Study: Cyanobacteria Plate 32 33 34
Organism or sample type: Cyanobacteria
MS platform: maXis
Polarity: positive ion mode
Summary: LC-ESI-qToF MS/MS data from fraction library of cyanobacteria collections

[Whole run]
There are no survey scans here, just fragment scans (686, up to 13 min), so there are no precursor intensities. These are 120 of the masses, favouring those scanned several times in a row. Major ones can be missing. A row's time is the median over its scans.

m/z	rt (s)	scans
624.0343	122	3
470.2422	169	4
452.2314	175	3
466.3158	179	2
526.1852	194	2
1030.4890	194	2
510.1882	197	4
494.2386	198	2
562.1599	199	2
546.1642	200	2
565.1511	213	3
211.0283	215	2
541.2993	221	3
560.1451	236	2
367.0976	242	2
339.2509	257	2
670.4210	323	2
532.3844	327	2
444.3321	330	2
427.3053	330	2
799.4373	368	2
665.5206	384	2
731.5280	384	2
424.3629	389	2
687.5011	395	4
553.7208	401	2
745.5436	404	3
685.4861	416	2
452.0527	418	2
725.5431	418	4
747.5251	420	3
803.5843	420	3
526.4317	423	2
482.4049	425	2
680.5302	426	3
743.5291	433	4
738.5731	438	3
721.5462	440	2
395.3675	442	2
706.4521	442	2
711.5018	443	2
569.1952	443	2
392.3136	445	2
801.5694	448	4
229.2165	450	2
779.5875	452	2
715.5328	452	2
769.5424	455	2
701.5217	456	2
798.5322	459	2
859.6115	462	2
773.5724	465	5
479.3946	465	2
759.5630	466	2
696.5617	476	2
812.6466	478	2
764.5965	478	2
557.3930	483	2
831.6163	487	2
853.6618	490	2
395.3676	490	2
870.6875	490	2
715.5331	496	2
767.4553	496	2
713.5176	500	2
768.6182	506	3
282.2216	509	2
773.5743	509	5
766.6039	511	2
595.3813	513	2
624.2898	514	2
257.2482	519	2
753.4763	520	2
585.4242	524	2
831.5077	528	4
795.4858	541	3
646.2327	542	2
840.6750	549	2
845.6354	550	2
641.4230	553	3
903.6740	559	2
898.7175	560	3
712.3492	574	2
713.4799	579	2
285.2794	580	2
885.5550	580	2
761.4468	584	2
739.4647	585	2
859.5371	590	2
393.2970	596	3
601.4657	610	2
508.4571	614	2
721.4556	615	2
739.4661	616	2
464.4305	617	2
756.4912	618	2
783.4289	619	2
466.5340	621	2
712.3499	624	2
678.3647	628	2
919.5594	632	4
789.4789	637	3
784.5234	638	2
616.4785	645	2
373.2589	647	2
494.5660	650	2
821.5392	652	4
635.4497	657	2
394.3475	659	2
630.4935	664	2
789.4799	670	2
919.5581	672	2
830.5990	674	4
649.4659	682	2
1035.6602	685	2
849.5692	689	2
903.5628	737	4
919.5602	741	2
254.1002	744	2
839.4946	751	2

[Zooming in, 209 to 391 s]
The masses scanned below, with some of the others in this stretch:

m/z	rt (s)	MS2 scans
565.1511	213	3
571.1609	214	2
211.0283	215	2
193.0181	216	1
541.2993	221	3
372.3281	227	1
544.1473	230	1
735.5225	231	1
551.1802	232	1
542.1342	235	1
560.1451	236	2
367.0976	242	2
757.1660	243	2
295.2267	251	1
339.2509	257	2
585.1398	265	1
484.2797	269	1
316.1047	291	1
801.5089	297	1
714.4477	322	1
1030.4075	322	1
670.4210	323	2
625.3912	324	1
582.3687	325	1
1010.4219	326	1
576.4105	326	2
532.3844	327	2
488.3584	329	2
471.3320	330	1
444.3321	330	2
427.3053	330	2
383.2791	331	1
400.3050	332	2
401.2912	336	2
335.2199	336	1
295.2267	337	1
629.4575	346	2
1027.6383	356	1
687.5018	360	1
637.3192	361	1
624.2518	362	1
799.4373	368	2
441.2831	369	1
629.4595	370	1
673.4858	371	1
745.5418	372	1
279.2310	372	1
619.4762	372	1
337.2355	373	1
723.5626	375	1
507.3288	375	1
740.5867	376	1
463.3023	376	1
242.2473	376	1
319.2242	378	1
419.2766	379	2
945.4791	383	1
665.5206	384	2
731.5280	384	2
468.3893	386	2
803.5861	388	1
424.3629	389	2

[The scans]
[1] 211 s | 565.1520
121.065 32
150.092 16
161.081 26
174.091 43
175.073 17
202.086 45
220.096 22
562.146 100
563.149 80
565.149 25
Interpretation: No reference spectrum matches. No confident formula. By mass alone: 150.092 C9H12NO+.

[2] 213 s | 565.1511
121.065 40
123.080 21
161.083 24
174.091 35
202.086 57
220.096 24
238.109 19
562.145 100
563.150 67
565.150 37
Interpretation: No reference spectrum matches. No confident formula.

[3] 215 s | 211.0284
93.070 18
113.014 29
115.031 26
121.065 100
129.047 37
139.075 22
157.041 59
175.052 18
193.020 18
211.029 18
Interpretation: C8H13Cl2O2+; most likely C8H12Cl2O2 as [M+H]+. No structure assigned. (p = 0.77).
Peaks:
- 93.070 C7H9+
- 113.014 C6H6Cl+
- 115.031 C6H8Cl+ (loss of C2H5ClO2)
- 129.047 C7H10Cl+ (loss of CH3ClO2)
- 157.041 C8H10ClO+
- 175.052 C8H12ClO2+ (loss of HCl)
- 211.029 C8H13Cl2O2+ precursor

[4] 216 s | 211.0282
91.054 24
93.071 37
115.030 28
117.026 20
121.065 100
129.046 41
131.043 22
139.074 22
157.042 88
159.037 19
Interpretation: C8H13Cl2O2+; most likely C8H12Cl2O2 as [M+H]+. No structure assigned.

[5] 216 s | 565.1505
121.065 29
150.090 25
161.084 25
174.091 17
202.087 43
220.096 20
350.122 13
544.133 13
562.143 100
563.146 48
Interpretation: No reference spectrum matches. No confident formula. By mass alone: 121.065 C8H9O+.

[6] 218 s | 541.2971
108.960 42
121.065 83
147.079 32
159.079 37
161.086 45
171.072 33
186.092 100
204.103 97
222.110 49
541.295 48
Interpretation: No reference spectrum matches. No confident formula. By mass alone: 121.065 C8H9O+.

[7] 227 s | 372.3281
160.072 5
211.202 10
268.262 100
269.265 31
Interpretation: Ion formula probably C21H43N2O3+. The selected precursor is its M+1 isotope peak. (p = 0.87)

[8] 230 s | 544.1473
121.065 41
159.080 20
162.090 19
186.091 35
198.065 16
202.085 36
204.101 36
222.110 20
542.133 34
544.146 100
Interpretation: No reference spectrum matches. No confident formula.

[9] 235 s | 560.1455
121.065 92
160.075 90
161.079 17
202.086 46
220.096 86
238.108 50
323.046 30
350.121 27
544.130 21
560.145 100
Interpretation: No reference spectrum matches. Tentative formulas, best first: C23H25F3N3O10+ 0.18.

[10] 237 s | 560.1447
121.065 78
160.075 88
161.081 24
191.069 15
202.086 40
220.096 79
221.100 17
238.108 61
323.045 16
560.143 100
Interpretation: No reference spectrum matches. No confident formula.

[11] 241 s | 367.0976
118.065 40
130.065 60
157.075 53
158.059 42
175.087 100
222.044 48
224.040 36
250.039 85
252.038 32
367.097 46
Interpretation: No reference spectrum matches. No confident formula. By mass alone: 130.065 C9H8N+, 118.065 C8H8N+. Commonly read as 130.065 (indole methylene), though other structures fit.

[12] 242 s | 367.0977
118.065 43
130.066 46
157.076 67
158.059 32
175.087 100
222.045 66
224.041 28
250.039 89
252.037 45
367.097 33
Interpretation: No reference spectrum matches. No confident formula. By mass alone: 157.076 C10H9N2+, 130.066 C9H8N+, 118.065 C8H8N+. Commonly read as 130.066 (indole methylene), though other structures fit.

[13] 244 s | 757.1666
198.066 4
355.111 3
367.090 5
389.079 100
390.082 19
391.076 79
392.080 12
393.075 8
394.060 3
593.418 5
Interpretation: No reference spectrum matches. Tentative formulas, best first: C22H38N4O23P+ 0.09.

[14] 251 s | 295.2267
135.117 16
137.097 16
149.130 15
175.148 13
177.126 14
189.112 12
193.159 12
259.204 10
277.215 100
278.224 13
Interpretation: Composition C18H31O3+; not identified further. (p = 1.00).
Peaks:
- 135.117 C10H15+
- 175.148 C13H19+
- 177.126 C12H17O+
- 193.159 C13H21O+
- 259.204 C18H27O+ (loss of 2 H2O)
- 277.215 C18H29O2+ (loss of H2O)
- 278.224 C18H30O2+•

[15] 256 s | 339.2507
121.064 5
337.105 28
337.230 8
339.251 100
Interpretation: Ion formula probably C18H36NaO4+.

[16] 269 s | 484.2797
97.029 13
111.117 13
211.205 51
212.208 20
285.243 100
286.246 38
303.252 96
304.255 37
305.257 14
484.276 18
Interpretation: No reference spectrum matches. No confident formula. By mass alone: 111.117 C8H15+, 97.029 C5H5O2+.

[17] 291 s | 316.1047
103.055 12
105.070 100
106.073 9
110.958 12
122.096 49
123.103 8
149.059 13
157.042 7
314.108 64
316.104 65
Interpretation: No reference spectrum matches. No confident formula. By mass alone: 122.096 C8H12N+, 105.070 C8H9+, 103.055 C8H7+.

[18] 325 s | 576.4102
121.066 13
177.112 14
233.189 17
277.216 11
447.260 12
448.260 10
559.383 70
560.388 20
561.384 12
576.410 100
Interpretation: Likely Anapoe-X-114, CC(C)(C)CC(C)(C)c1ccc(OCCOCCOCCOCCOCCOCCOCCOCCO)cc1 (C30H54O9, [M+NH4]+). (p = 0.73). Likely class: Benzene and substituted derivatives.
Structure candidates for C30H54O9 [M+NH4]+, most likely first:
- 0.73 Anapoe-X-114, CC(C)(C)CC(C)(C)c1ccc(OCCOCCOCCOCCOCCOCCOCCOCCO)cc1
- 0.04 CCCCCCCCc1ccc(OCCOCCOCCOCCOCCOCCOCCOCCO)cc1
- 0.23 none of these
Peaks:
- 177.112 C8H17O4+ (*CCOCCOCCOCCO)
- 233.189 C16H25O+ (*CCOc1ccc(C(C)(C)CC(C)(C)C)cc1)
- 277.216 C18H29O2+ (*CCOCCOc1ccc(C(C)(C)CC(C)(C)C)cc1)
- 447.260 C22H39O9+ (*c1ccc(OCCOCCOCCOCCOCCOCCOCCOCCO)cc1)
- 559.383 C30H55O9+ (loss of NH3)
- 576.410 C30H58NO9+ precursor

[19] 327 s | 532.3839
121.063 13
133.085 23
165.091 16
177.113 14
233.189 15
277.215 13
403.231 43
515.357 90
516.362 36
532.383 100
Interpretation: Likely CC(C)(C)CC(C)(C)c1ccc(OCCOCCOCCOCCOCCOCCOCCO)cc1 (C28H50O8, [M+NH4]+). (p = 0.74). Likely class: Benzene and substituted derivatives.
Structure candidates for C28H50O8 [M+NH4]+, most likely first:
- 0.74 CC(C)(C)CC(C)(C)c1ccc(OCCOCCOCCOCCOCCOCCOCCO)cc1
- 0.04 CCCCCC(C)(C)c1ccc(OCCOCCOCCOCCOCCOCCOCCO)cc1
- 0.22 none of these
Peaks:
- 165.091 C10H13O2+
- 233.189 C16H25O+ (*CCOc1ccc(C(C)(C)CC(C)(C)C)cc1)
- 277.215 C18H29O2+ (*CCOCCOc1ccc(C(C)(C)CC(C)(C)C)cc1)
- 403.231 C20H35O8+ (*c1ccc(OCCOCCOCCOCCOCCOCCOCCO)cc1)
- 515.357 C28H51O8+ (loss of NH3)
- 532.383 C28H54NO8+ precursor

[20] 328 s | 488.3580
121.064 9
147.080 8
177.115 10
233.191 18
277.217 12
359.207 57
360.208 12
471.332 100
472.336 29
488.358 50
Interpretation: Likely CC(C)(C)CC(C)(C)c1ccc(OCCOCCOCCOCCOCCOCCO)cc1 (C26H46O7, [M+NH4]+). (p = 0.75).
Structure candidates for C26H46O7 [M+NH4]+, most likely first:
- 0.75 CC(C)(C)CC(C)(C)c1ccc(OCCOCCOCCOCCOCCOCCO)cc1
- 0.25 none of these
Peaks:
- 121.064 C8H9O+
- 147.080 C10H11O+
- 233.191 C16H25O+ (*CCOc1ccc(C(C)(C)CC(C)(C)C)cc1)
- 359.207 C18H31O7+ (*c1ccc(OCCOCCOCCOCCOCCOCCO)cc1)
- 471.332 C26H47O7+ (loss of NH3)
- 488.358 C26H50NO7+ precursor

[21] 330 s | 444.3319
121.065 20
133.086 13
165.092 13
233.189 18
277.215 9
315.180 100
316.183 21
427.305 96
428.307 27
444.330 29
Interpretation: Likely CC(C)(C)CC(C)(C)c1ccc(OCCOCCOCCOCCOCCO)cc1 (C24H42O6, [M+NH4]+). (p = 0.75).
Structure candidates for C24H42O6 [M+NH4]+, most likely first:
- 0.75 CC(C)(C)CC(C)(C)c1ccc(OCCOCCOCCOCCOCCO)cc1
- 0.05 CCCCCC(C)(C)c1ccc(OCCOCCOCCOCCOCCO)cc1
- 0.20 none of these
Peaks:
- 121.065 C8H9O+
- 165.092 C10H13O2+
- 233.189 C16H25O+ (*CCOc1ccc(C(C)(C)CC(C)(C)C)cc1)
- 315.180 C16H27O6+ (*c1ccc(OCCOCCOCCOCCOCCO)cc1)
- 427.305 C24H43O6+ (loss of NH3)
- 444.330 C24H46NO6+ precursor

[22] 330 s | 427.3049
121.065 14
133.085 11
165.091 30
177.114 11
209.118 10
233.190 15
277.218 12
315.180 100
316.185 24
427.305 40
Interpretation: Elutes with scan 21, and the two masses fit one molecule, C24H42O6, as [M+NH4]+ there and [M+H]+ here. Likely CC(C)(C)CC(C)(C)c1ccc(OCCOCCOCCOCCOCCO)cc1 (C24H42O6, [M+H]+). (p = 0.72).
Structure candidates for C24H42O6 [M+H]+, most likely first:
- 0.72 CC(C)(C)CC(C)(C)c1ccc(OCCOCCOCCOCCOCCO)cc1
- 0.28 none of these
Peaks:
- 121.065 C8H9O+
- 165.091 C10H13O2+
- 209.118 C12H17O3+
- 233.190 C16H25O+ (*CCOc1ccc(C(C)(C)CC(C)(C)C)cc1)
- 315.180 C16H27O6+ (*c1ccc(OCCOCCOCCOCCOCCO)cc1)
- 427.305 C24H43O6+ precursor

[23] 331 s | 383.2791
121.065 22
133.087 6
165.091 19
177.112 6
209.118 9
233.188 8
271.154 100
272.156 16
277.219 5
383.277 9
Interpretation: Likely Triton X-45(n=4), CC(C)(C)CC(C)(C)c1ccc(OCCOCCOCCOCCO)cc1 (C22H38O5, [M+H]+). (p = 0.72). Likely class: Benzene and substituted derivatives.
Structure candidates for C22H38O5 [M+H]+, most likely first:
- 0.72 Triton X-45(n=4), CC(C)(C)CC(C)(C)c1ccc(OCCOCCOCCOCCO)cc1
- 0.28 none of these
Peaks:
- 121.065 C8H9O+
- 165.091 C10H13O2+
- 209.118 C12H17O3+
- 271.154 C14H23O5+ (*c1ccc(OCCOCCOCCOCCO)cc1)
- 383.277 C22H39O5+ precursor

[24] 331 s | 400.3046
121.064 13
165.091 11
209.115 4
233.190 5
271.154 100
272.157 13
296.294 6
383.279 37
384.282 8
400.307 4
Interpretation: Elutes with scan 23, and the two masses fit one molecule, C22H38O5, as [M+H]+ there and [M+NH4]+ here. Tentatively Triton X-45(n=4), CC(C)(C)CC(C)(C)c1ccc(OCCOCCOCCOCCO)cc1 (C22H38O5, [M+NH4]+). (p = 0.68).
Structure candidates for C22H38O5 [M+NH4]+, most likely first:
- 0.68 Triton X-45(n=4), CC(C)(C)CC(C)(C)c1ccc(OCCOCCOCCOCCO)cc1
- 0.03 CCCCCC(C)(C)c1ccc(OCCOCCOCCOCCO)cc1
- 0.29 none of these
Peaks:
- 121.064 C8H9O+
- 165.091 C10H13O2+
- 271.154 C14H23O5+
- 296.294 C19H38NO+
- 383.279 C22H39O5+ (loss of NH3)
- 400.307 C22H42NO5+ precursor

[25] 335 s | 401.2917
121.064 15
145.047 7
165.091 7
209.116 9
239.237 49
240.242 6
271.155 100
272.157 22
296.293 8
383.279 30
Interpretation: Ion formula probably C22H41O6+. (p = 0.58).
Peaks:
- 121.064 C8H9O+
- 165.091 C10H13O2+
- 209.116 C12H17O3+
- 239.237 C16H31O+
- 271.155 C14H23O5+
- 383.279 C22H39O5+ (loss of H2O)

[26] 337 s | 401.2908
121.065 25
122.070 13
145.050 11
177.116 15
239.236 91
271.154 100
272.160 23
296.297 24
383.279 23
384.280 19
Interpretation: Ion formula probably C22H41O6+. (p = 0.58).
Peaks:
- 121.065 C8H9O+
- 145.050 C6H9O4+
- 239.236 C16H31O+
- 271.154 C14H23O5+
- 383.279 C22H39O5+ (loss of H2O)

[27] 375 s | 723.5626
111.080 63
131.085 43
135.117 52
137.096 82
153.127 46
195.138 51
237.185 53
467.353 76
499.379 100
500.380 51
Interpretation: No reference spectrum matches. No confident formula. By mass alone: 135.117 C10H15+, 131.085 C10H11+.

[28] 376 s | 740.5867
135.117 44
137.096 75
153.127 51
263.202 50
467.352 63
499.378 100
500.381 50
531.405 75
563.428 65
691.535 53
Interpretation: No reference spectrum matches. No confident formula. By mass alone: 137.096 C9H13O+, 135.117 C10H15+.

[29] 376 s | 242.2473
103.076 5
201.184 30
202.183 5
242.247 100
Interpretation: Ion formula probably C15H32NO+. This scan alone may not settle the call.

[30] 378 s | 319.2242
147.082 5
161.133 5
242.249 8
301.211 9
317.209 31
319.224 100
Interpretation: Ion formula probably C18H32NaO3+.

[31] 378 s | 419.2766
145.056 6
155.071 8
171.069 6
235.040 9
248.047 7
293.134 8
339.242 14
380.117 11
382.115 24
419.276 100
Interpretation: Ion formula probably C23H40NaO5+. This scan alone may not settle the call.

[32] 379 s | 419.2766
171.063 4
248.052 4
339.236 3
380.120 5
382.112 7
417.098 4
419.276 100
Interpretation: Ion formula probably C23H40NaO5+. This scan alone may not settle the call.

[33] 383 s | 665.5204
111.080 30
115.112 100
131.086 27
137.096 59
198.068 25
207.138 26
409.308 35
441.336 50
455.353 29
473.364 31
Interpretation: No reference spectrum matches. No confident formula. By mass alone: 137.096 C9H13O+, 131.086 C10H11+, 115.112 C7H15O+.

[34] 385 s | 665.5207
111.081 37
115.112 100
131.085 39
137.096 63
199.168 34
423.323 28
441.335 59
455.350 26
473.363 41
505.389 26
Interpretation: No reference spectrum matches. No confident formula. By mass alone: 131.085 C10H11+, 111.081 C7H11O+.

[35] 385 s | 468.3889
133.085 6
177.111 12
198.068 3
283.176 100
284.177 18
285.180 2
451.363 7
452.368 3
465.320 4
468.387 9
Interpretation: C24H54NO7+; most likely C24H50O7 as [M+NH4]+. No structure assigned. (p = 0.91). Likely class: Organooxygen compounds. This scan alone may not settle the call.
Structure candidates for C24H50O7 [M+NH4]+, most likely first:
- 0.41 Hexaethylene glycol monododecyl ether, CCCCCCCCCCCCOCCOCCOCCOCCOCCOCCO
- 0.04 CCCCCCCCCCC(C)OCCOCCOCCOCCOCCOCCO (in silico)
- 0.03 CCCCCCCC(CCCC)OCCOCCOCCOCCOCCOCCO
- 0.52 none of these
Peaks:
- 283.176 C12H27O7+
- 451.363 C24H51O7+ (loss of NH3)
- 468.387 C24H54NO7+ precursor

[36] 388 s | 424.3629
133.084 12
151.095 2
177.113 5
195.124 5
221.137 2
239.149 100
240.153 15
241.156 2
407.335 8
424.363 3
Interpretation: [M+NH4]+ of C22H46O6; probably Laureth-5, CCCCCCCCCCCCOCCOCCOCCOCCOCCO or a near isomer. (p = 0.75).
Structure candidates for C22H46O6 [M+NH4]+, most likely first:
- 0.42 Laureth-5, CCCCCCCCCCCCOCCOCCOCCOCCOCCO
- 0.19 CCCCCCCCCCC(C)OCCOCCOCCOCCOCCO
- 0.39 none of these
Peaks:
- 239.149 C10H23O6+
- 407.335 C22H47O6+ (loss of NH3)
- 424.363 C22H50NO6+ precursor

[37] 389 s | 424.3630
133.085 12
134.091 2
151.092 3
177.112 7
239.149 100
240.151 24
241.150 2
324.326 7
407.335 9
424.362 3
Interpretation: [M+NH4]+ of C22H46O6; probably Laureth-5, CCCCCCCCCCCCOCCOCCOCCOCCOCCO or a near isomer. (p = 0.75). Likely class: Organooxygen compounds.
Structure candidates for C22H46O6 [M+NH4]+, most likely first:
- 0.42 Laureth-5, CCCCCCCCCCCCOCCOCCOCCOCCOCCO
- 0.19 CCCCCCCCCCC(C)OCCOCCOCCOCCOCCO
- 0.39 none of these
Peaks:
- 239.149 C10H23O6+
- 324.326 C21H42NO+
- 407.335 C22H47O6+ (loss of NH3)
- 424.362 C22H50NO6+ precursor

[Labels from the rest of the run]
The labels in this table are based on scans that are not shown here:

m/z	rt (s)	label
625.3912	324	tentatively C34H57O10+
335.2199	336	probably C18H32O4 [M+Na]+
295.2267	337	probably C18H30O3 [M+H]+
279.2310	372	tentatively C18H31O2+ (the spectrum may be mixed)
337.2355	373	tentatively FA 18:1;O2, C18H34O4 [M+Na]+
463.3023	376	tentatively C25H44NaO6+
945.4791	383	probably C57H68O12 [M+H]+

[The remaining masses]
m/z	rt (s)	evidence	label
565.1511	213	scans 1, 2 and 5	unknown
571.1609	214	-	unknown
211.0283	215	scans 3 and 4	probably C8H12Cl2O2 [M+H]+
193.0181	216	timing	probably [M+H-H2O]+ of the molecule that gives 211.0283 (C8H12Cl2O2)
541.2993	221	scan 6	unknown
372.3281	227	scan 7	perhaps an isotope peak of C21H43N2O3+
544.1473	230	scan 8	unknown
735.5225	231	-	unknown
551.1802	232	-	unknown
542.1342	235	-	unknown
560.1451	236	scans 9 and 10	unknown
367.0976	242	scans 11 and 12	unknown
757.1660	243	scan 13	unknown
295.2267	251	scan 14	C18H31O3+
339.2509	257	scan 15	tentatively C18H36NaO4+
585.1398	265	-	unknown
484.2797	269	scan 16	unknown
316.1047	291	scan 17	unknown
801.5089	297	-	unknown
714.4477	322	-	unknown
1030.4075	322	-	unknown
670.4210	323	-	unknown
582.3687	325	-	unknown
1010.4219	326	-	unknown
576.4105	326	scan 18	likely Anapoe-X-114, C30H54O9 [M+NH4]+, usually a lab contaminant
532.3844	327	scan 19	likely CC(C)(C)CC(C)(C)c1ccc(OCCOCCOCCOCCOCCOCCOCCO)cc1, C28H50O8 [M+NH4]+, usually a lab contaminant
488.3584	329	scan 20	likely CC(C)(C)CC(C)(C)c1ccc(OCCOCCOCCOCCOCCOCCO)cc1, C26H46O7 [M+NH4]+, usually a lab contaminant
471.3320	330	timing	probably [M+H]+ of the molecule that gives 488.3584 (C26H46O7), usually a lab contaminant
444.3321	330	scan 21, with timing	probably [M+NH4]+ of the molecule that gives 427.3053 (likely CC(C)(C)CC(C)(C)c1ccc(OCCOCCOCCOCCOCCO)cc1), usually a lab contaminant
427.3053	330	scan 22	likely CC(C)(C)CC(C)(C)c1ccc(OCCOCCOCCOCCOCCO)cc1, C24H42O6 [M+H]+, usually a lab contaminant
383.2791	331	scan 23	likely Triton X-45(n=4), C22H38O5 [M+H]+, usually a lab contaminant
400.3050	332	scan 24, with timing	probably [M+NH4]+ of the molecule that gives 383.2791 (likely Triton X-45(n=4)), usually a lab contaminant
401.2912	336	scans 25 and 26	tentatively C22H41O6+
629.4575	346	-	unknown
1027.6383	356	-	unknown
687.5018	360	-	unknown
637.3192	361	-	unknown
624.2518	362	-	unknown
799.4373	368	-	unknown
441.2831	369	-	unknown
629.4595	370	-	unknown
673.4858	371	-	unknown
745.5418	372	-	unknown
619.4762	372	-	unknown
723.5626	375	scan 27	unknown
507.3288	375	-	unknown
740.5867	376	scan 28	unknown
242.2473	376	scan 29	tentatively C15H32NO+
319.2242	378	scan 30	tentatively C18H32NaO3+
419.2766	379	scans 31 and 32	tentatively C23H40NaO5+
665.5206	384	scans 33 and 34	unknown
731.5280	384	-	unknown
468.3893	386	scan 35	probably C24H50O7 [M+NH4]+
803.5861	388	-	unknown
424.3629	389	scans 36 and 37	likely Laureth-5 or an isomer, C22H46O6 [M+NH4]+, usually a lab contaminant

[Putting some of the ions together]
- At 215 s, 2 masses probably come from one molecule, C8H12Cl2O2: 211.0283 [M+H]+ and 193.0181 [M+H-H2O]+.
- At 329 s, 2 masses probably come from one molecule, likely CC(C)(C)CC(C)(C)c1ccc(OCCOCCOCCOCCOCCOCCO)cc1 (C26H46O7), usually a lab contaminant: 488.3584 [M+NH4]+ and 471.3320 [M+H]+.
- At 330 s, 2 masses probably come from one molecule, likely CC(C)(C)CC(C)(C)c1ccc(OCCOCCOCCOCCOCCO)cc1 (C24H42O6), usually a lab contaminant: 427.3053 [M+H]+ and 444.3321 [M+NH4]+.
- At 331 s, 2 masses probably come from one molecule, likely Triton X-45(n=4) (C22H38O5), usually a lab contaminant: 383.2791 [M+H]+ and 400.3050 [M+NH4]+.